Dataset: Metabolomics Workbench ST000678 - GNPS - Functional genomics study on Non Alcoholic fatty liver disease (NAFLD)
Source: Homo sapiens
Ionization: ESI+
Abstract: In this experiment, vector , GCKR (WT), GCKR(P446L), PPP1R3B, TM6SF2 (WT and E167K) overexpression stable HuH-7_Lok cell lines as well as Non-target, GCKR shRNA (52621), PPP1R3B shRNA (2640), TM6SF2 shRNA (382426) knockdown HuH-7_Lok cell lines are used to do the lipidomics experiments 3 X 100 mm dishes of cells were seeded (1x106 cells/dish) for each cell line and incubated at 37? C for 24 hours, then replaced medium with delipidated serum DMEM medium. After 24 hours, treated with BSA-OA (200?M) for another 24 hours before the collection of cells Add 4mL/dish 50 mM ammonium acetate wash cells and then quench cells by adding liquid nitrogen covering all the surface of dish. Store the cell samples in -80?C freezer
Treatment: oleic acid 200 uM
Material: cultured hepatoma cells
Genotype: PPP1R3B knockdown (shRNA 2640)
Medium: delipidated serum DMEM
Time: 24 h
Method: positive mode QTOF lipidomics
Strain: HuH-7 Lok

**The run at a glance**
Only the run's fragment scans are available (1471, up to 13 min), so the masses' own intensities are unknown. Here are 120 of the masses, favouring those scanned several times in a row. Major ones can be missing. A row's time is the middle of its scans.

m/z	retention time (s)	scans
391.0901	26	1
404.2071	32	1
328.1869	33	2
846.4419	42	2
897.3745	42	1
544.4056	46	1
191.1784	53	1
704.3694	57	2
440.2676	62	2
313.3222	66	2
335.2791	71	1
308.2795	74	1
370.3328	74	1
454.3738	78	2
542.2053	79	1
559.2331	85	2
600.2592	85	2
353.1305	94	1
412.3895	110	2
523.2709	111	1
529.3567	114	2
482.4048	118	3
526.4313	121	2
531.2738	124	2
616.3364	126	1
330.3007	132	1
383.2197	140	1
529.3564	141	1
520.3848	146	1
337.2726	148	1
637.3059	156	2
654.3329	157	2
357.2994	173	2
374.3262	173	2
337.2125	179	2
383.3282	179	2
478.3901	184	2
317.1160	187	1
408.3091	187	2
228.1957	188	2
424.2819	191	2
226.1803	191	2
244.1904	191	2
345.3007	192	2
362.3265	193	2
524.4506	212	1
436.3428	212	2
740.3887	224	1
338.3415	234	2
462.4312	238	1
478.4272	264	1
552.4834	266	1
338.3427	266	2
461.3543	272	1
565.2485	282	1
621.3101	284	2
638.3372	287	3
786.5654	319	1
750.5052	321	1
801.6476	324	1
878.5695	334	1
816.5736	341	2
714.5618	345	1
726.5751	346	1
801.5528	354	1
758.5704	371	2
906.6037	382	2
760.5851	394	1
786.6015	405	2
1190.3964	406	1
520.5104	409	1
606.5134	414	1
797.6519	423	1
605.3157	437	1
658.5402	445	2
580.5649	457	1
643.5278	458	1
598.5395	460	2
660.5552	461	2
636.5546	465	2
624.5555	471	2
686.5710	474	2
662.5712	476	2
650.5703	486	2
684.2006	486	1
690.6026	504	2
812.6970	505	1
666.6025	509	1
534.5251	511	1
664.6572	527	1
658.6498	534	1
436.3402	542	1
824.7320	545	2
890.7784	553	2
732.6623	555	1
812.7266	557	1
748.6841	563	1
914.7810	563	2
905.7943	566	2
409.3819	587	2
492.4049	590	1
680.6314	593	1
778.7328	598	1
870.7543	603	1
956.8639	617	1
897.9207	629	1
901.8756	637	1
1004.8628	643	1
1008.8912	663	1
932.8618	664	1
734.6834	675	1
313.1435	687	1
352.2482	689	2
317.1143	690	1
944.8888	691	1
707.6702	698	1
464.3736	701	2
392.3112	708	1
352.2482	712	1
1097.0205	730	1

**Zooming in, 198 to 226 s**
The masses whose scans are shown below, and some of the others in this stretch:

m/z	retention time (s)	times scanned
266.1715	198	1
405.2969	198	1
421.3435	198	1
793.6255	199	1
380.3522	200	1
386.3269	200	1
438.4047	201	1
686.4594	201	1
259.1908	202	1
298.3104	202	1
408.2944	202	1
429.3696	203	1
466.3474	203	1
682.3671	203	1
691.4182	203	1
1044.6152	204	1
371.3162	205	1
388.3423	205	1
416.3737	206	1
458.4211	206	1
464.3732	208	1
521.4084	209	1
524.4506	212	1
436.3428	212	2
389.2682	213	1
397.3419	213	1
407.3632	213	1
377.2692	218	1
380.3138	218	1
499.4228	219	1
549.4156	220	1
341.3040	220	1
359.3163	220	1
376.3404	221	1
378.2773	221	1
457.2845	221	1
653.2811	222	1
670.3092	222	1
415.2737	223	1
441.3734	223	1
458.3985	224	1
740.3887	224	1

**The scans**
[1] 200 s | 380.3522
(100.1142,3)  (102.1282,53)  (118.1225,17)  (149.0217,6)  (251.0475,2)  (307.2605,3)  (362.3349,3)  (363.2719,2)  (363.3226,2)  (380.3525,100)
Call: Ion formula probably C24H46NO2+. Confidence 0.61.
Annotated peaks:
  102.1282: C6H16N+
  118.1225: C6H16NO+
  380.3525: precursor

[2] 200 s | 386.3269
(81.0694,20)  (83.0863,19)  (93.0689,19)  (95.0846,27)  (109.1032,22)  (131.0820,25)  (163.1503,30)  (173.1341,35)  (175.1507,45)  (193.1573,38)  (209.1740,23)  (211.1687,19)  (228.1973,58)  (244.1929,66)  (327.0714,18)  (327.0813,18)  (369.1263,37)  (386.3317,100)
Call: Small ions: 83.0863 C6H11+, 81.0694 C6H9+.

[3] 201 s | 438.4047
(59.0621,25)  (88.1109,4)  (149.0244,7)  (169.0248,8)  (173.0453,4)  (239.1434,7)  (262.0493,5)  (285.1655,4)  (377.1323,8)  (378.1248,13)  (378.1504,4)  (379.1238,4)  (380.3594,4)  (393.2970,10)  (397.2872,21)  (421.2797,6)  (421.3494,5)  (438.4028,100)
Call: Small ions: 88.1109 C5H14N+.

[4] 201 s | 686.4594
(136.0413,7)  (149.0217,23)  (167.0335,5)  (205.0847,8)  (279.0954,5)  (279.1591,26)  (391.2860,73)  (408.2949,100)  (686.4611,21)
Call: Ion formula probably C40H64NO8+. This ion alone may not settle the call. Confidence 0.62.
Annotated peaks:
  167.0335: C8H7O4+
  205.0847: C12H13O3+
  279.1591: C16H23O4+
  391.2860: C24H39O4+
  408.2949: C20H42NO7+
  686.4611: precursor

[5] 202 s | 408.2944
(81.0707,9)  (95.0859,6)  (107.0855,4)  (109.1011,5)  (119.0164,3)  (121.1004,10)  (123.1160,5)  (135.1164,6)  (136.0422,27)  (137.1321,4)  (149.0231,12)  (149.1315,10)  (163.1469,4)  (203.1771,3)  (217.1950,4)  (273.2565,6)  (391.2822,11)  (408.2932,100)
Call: Ion C24H42NO2S+, likely [M+H]+ of C24H41NO2S; structure open. Confidence 0.74.
Ranked candidates for C24H41NO2S [M+H]+:
  COC(=O)C(CS)NCC=C(C)CCC=C(C)CCC=C(C)CCC=C(C)C: 0.48
  COC(=O)C(N)CSCC=C(C)CCC=C(C)CCC=C(C)CCC=C(C)C: 0.05
  COC(=O)C(N)CSC(C=C(C)CCC=C(C)C)CC=C(C)CCC=C(C)C: 0.04
  not listed: 0.43
Annotated peaks:
  81.0707: C6H9+
  95.0859: C7H11+
  107.0855: C8H11+
  109.1011: C8H13+
  119.0164: C4H7O2S+
  121.1004: C9H13+
  123.1160: C9H15+
  135.1164: C10H15+
  136.0422: C4H10NO2S+
  137.1321: C10H17+
  149.1315: C11H17+
  163.1469: C12H19+
  217.1950: C16H25+
  273.2565: C20H33+
  408.2932: precursor

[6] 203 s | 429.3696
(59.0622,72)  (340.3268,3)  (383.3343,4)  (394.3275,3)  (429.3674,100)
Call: Ion formula probably C24H49N2O4+. This ion alone may not settle the call.

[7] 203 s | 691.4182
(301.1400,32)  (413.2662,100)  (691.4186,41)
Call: Ion formula C40H60NaO8+; adduct and structure open. This scan alone may not settle the call. Confidence 0.92.
Annotated peaks:
  301.1400: C16H22NaO4+
  691.4186: precursor

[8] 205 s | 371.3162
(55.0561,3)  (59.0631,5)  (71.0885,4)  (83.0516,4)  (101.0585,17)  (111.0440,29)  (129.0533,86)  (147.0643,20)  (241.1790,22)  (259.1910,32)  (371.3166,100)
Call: Ion formula C22H43O4+; adduct and structure open. Confidence 1.00. Class: Fatty Acyls.
Annotated peaks:
  101.0585: C5H9O2+
  111.0440: C6H7O2+
  147.0643: C6H11O4+
  241.1790: C14H25O3+
  259.1910: C14H27O4+
  371.3166: precursor

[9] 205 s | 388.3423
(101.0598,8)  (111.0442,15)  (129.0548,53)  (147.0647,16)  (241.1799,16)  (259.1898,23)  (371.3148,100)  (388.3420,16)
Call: Ion formula C22H46NO4+; adduct and structure open. Confidence 1.00. Class: Fatty Acyls.
Annotated peaks:
  101.0598: C5H9O2+
  111.0442: C6H7O2+
  129.0548: C6H9O3+
  147.0647: C6H11O4+
  259.1898: C14H27O4+
  371.3148: C22H43O4+
  388.3420: precursor

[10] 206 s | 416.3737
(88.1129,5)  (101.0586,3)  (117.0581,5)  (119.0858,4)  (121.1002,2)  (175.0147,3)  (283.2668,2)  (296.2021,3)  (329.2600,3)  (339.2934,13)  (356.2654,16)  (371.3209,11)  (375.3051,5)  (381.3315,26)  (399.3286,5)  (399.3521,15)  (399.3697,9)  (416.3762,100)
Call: Ion formula C24H50NO4+; adduct and structure open. This scan alone may not settle the call.

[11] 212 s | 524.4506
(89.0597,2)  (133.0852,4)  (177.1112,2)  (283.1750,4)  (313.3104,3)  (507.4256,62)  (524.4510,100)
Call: [M+NH4]+ of C28H58O7; a weak lead is CCCCCCCCCCCCCCCCOCCOCCOCCOCCOCCOCCO or something close to it. Confidence 0.55. Class: Organooxygen compounds.
Annotated peaks:
  283.1750: C12H27O7+
  507.4256: C28H59O7+
  524.4510: precursor

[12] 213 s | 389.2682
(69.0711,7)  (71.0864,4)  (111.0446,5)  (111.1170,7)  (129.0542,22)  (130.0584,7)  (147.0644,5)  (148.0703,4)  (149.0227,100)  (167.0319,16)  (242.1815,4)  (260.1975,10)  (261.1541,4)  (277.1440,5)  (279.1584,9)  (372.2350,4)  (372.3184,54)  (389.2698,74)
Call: [M+H]+ of C24H36O4; a weak lead is 2-O-(2-cyclohexylethyl) 1-O-octyl benzene-1,2-dicarboxylate, CCCCCCCCOC(=O)c1ccccc1C(=O)OCCC1CCCCC1 or something close to it. Confidence 0.51. Class: Benzene and substituted derivatives.
Ranked candidates for C24H36O4 [M+H]+:
  2-O-(2-cyclohexylethyl) 1-O-octyl benzene-1,2-dicarboxylate, CCCCCCCCOC(=O)c1ccccc1C(=O)OCCC1CCCCC1: 0.14
  2-[(E)-hexadec-7-enoxy]carbonylbenzoic acid, CCCCCCCCC=CCCCCCCOC(=O)c1ccccc1C(=O)O: 0.11
  not listed: 0.75
Annotated peaks:
  71.0864: C5H11+
  111.0446: C6H7O2+
  111.1170: C8H15+
  129.0542: C6H9O3+
  147.0644: C6H11O4+
  149.0227: C8H5O3+
  277.1440: C16H21O4+
  279.1584: C16H23O4+
  389.2698: precursor

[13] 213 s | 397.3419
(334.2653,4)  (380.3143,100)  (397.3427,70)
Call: Losses from the precursor: NH3 to 380.3143. Formula candidates: C23H45N2O3+ 0.97. Top candidate: [M+H]+ of C23H44N2O3.

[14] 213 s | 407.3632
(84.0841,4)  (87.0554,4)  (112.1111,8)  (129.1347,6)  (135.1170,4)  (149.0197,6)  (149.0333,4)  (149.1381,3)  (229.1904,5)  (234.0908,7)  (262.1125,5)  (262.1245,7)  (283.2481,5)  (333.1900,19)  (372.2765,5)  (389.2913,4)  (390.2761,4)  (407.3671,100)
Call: Small ions: 135.1170 C10H15+, 112.1111 C7H14N+, 87.0554 C3H7N2O+.

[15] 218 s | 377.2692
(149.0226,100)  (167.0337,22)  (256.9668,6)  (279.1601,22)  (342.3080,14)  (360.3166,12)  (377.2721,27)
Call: Ion C23H37O4+, likely [M+H]+ of C23H36O4; structure open. Confidence 0.99. Class: Benzene and substituted derivatives.
Ranked candidates for C23H36O4 [M+H]+:
  2-O-heptan-2-yl 1-O-octyl benzene-1,2-dicarboxylate, CCCCCCCCOC(=O)c1ccccc1C(=O)OC(C)CCCCC: 0.21
  CCCCCCCCOC(=O)c1ccccc1C(=O)OC(C)CCC(C)C: 0.10
  CCCCCCCCOC(=O)c1ccccc1C(=O)OC(C(C)C)C(C)C: 0.05
  2-pentadecoxycarbonylbenzoic acid, CCCCCCCCCCCCCCCOC(=O)c1ccccc1C(=O)O: 0.05
  not listed: 0.59
Annotated peaks:
  149.0226: C8H5O3+
  167.0337: C8H7O4+
  279.1601: C16H23O4+
  377.2721: precursor

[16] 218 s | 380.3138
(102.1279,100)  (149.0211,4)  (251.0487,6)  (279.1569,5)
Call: Small ions: 102.1279 C6H16N+. Formula candidates: C23H42NO3+ 0.38.

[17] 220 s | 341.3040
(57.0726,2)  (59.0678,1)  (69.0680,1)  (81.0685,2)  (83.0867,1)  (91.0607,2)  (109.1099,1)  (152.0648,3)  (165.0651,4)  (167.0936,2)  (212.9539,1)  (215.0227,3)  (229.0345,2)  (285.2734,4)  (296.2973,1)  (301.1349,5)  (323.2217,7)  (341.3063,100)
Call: Ion formula C21H41O3+; adduct and structure open. This ion alone may not settle the call.

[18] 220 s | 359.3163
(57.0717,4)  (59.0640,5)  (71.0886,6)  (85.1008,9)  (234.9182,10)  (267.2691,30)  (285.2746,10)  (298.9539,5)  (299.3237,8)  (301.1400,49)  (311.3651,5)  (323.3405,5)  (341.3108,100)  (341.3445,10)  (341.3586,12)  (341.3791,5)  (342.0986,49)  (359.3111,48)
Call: Ion formula C21H43O4+; adduct and structure open.

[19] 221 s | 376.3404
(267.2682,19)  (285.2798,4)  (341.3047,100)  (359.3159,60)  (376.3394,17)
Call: Ion C21H46NO4+, likely [M+NH4]+ of C21H42O4; structure open. Confidence 1.00. Class: Glycerolipids.
Annotated peaks:
  267.2682: C18H35O+
  285.2798: C18H37O2+
  341.3047: C21H41O3+
  359.3159: C21H43O4+
  376.3394: precursor

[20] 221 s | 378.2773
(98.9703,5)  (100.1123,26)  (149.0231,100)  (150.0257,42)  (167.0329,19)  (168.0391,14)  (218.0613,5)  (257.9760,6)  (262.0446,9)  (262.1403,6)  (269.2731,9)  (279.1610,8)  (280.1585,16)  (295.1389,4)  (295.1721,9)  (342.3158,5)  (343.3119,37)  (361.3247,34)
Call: Small ions: 168.0391 C6H6N3O3+, 100.1123 C6H14N+.

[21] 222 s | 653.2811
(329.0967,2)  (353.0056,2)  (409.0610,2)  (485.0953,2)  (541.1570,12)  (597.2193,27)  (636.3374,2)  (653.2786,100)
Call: Losses from the precursor: C4H8 to 597.2193. Formula candidates: C32H45O14+ 0.40; C36H40F3N2O6+ 0.33.

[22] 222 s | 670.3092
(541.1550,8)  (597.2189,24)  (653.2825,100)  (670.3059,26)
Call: Losses from the precursor: NH3 to 653.2825. Formula candidates: C36H45N3NaO8+ 0.11.

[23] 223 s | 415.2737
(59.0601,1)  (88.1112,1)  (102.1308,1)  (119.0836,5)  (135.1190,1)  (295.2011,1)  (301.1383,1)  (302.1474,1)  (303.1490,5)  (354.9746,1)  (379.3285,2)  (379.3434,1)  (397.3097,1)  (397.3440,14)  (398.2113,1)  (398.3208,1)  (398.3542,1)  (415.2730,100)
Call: Small ions: 88.1112 C5H14N+, 59.0601 C2H7N2+.

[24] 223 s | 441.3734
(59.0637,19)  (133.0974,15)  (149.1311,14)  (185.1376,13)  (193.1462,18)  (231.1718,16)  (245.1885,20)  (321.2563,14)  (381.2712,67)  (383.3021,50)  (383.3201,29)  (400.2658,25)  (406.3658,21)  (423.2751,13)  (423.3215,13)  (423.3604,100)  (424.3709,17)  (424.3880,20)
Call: Not annotated.

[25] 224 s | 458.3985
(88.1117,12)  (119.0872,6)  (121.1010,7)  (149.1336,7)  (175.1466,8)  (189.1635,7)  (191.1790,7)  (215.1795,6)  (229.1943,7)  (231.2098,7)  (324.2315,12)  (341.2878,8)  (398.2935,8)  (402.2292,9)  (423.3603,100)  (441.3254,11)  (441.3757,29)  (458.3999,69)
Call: Ion formula C30H52NO2+; adduct and structure open. Confidence 0.99.
Annotated peaks:
  88.1117: C5H14N+
  121.1010: C9H13+
  189.1635: C14H21+
  191.1790: C14H23+
  215.1795: C16H23+
  229.1943: C17H25+
  231.2098: C17H27+
  423.3603: C30H47O+
  441.3757: C30H49O2+
  458.3999: precursor

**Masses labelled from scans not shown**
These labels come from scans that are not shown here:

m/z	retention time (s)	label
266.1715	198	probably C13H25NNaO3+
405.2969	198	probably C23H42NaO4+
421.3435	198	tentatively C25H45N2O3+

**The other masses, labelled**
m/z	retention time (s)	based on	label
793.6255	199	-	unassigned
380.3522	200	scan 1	tentatively C24H46NO2+
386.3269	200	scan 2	unassigned
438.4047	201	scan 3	unassigned
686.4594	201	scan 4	tentatively C40H64NO8+
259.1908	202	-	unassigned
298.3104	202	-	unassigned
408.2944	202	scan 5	probably C24H41NO2S [M+H]+
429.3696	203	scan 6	tentatively C24H49N2O4+
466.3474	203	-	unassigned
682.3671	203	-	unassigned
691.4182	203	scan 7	probably C40H60NaO8+
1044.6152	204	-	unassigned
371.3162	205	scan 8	C22H43O4+
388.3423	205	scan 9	C22H46NO4+
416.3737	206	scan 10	probably C24H50NO4+
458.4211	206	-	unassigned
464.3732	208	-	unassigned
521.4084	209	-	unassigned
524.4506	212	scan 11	tentatively CCCCCCCCCCCCCCCCOCCOCCOCCOCCOCCOCCO or an isomer, C28H58O7 [M+NH4]+, usually a lab contaminant
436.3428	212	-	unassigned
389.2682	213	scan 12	tentatively 2-O-(2-cyclohexylethyl) 1-O-octyl benzene-1,2-dicarboxylate or an isomer, C24H36O4 [M+H]+, usually a lab contaminant
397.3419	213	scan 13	unassigned
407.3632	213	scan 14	unassigned
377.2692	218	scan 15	probably C23H36O4 [M+H]+
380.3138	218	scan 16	unassigned
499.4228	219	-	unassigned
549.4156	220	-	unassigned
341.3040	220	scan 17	probably C21H41O3+
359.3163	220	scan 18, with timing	probably [M+H]+ of the molecule that gives 376.3404 (C21H42O4)
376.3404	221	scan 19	probably C21H42O4 [M+NH4]+
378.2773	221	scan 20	unassigned
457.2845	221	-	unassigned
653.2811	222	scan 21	unassigned
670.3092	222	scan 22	unassigned
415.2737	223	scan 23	unassigned
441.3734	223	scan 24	unassigned
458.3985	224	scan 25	C30H52NO2+
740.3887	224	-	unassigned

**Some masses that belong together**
- At 221 s, 2 masses probably come from one molecule, C21H42O4: 376.3404 [M+NH4]+ and 359.3163 [M+H]+.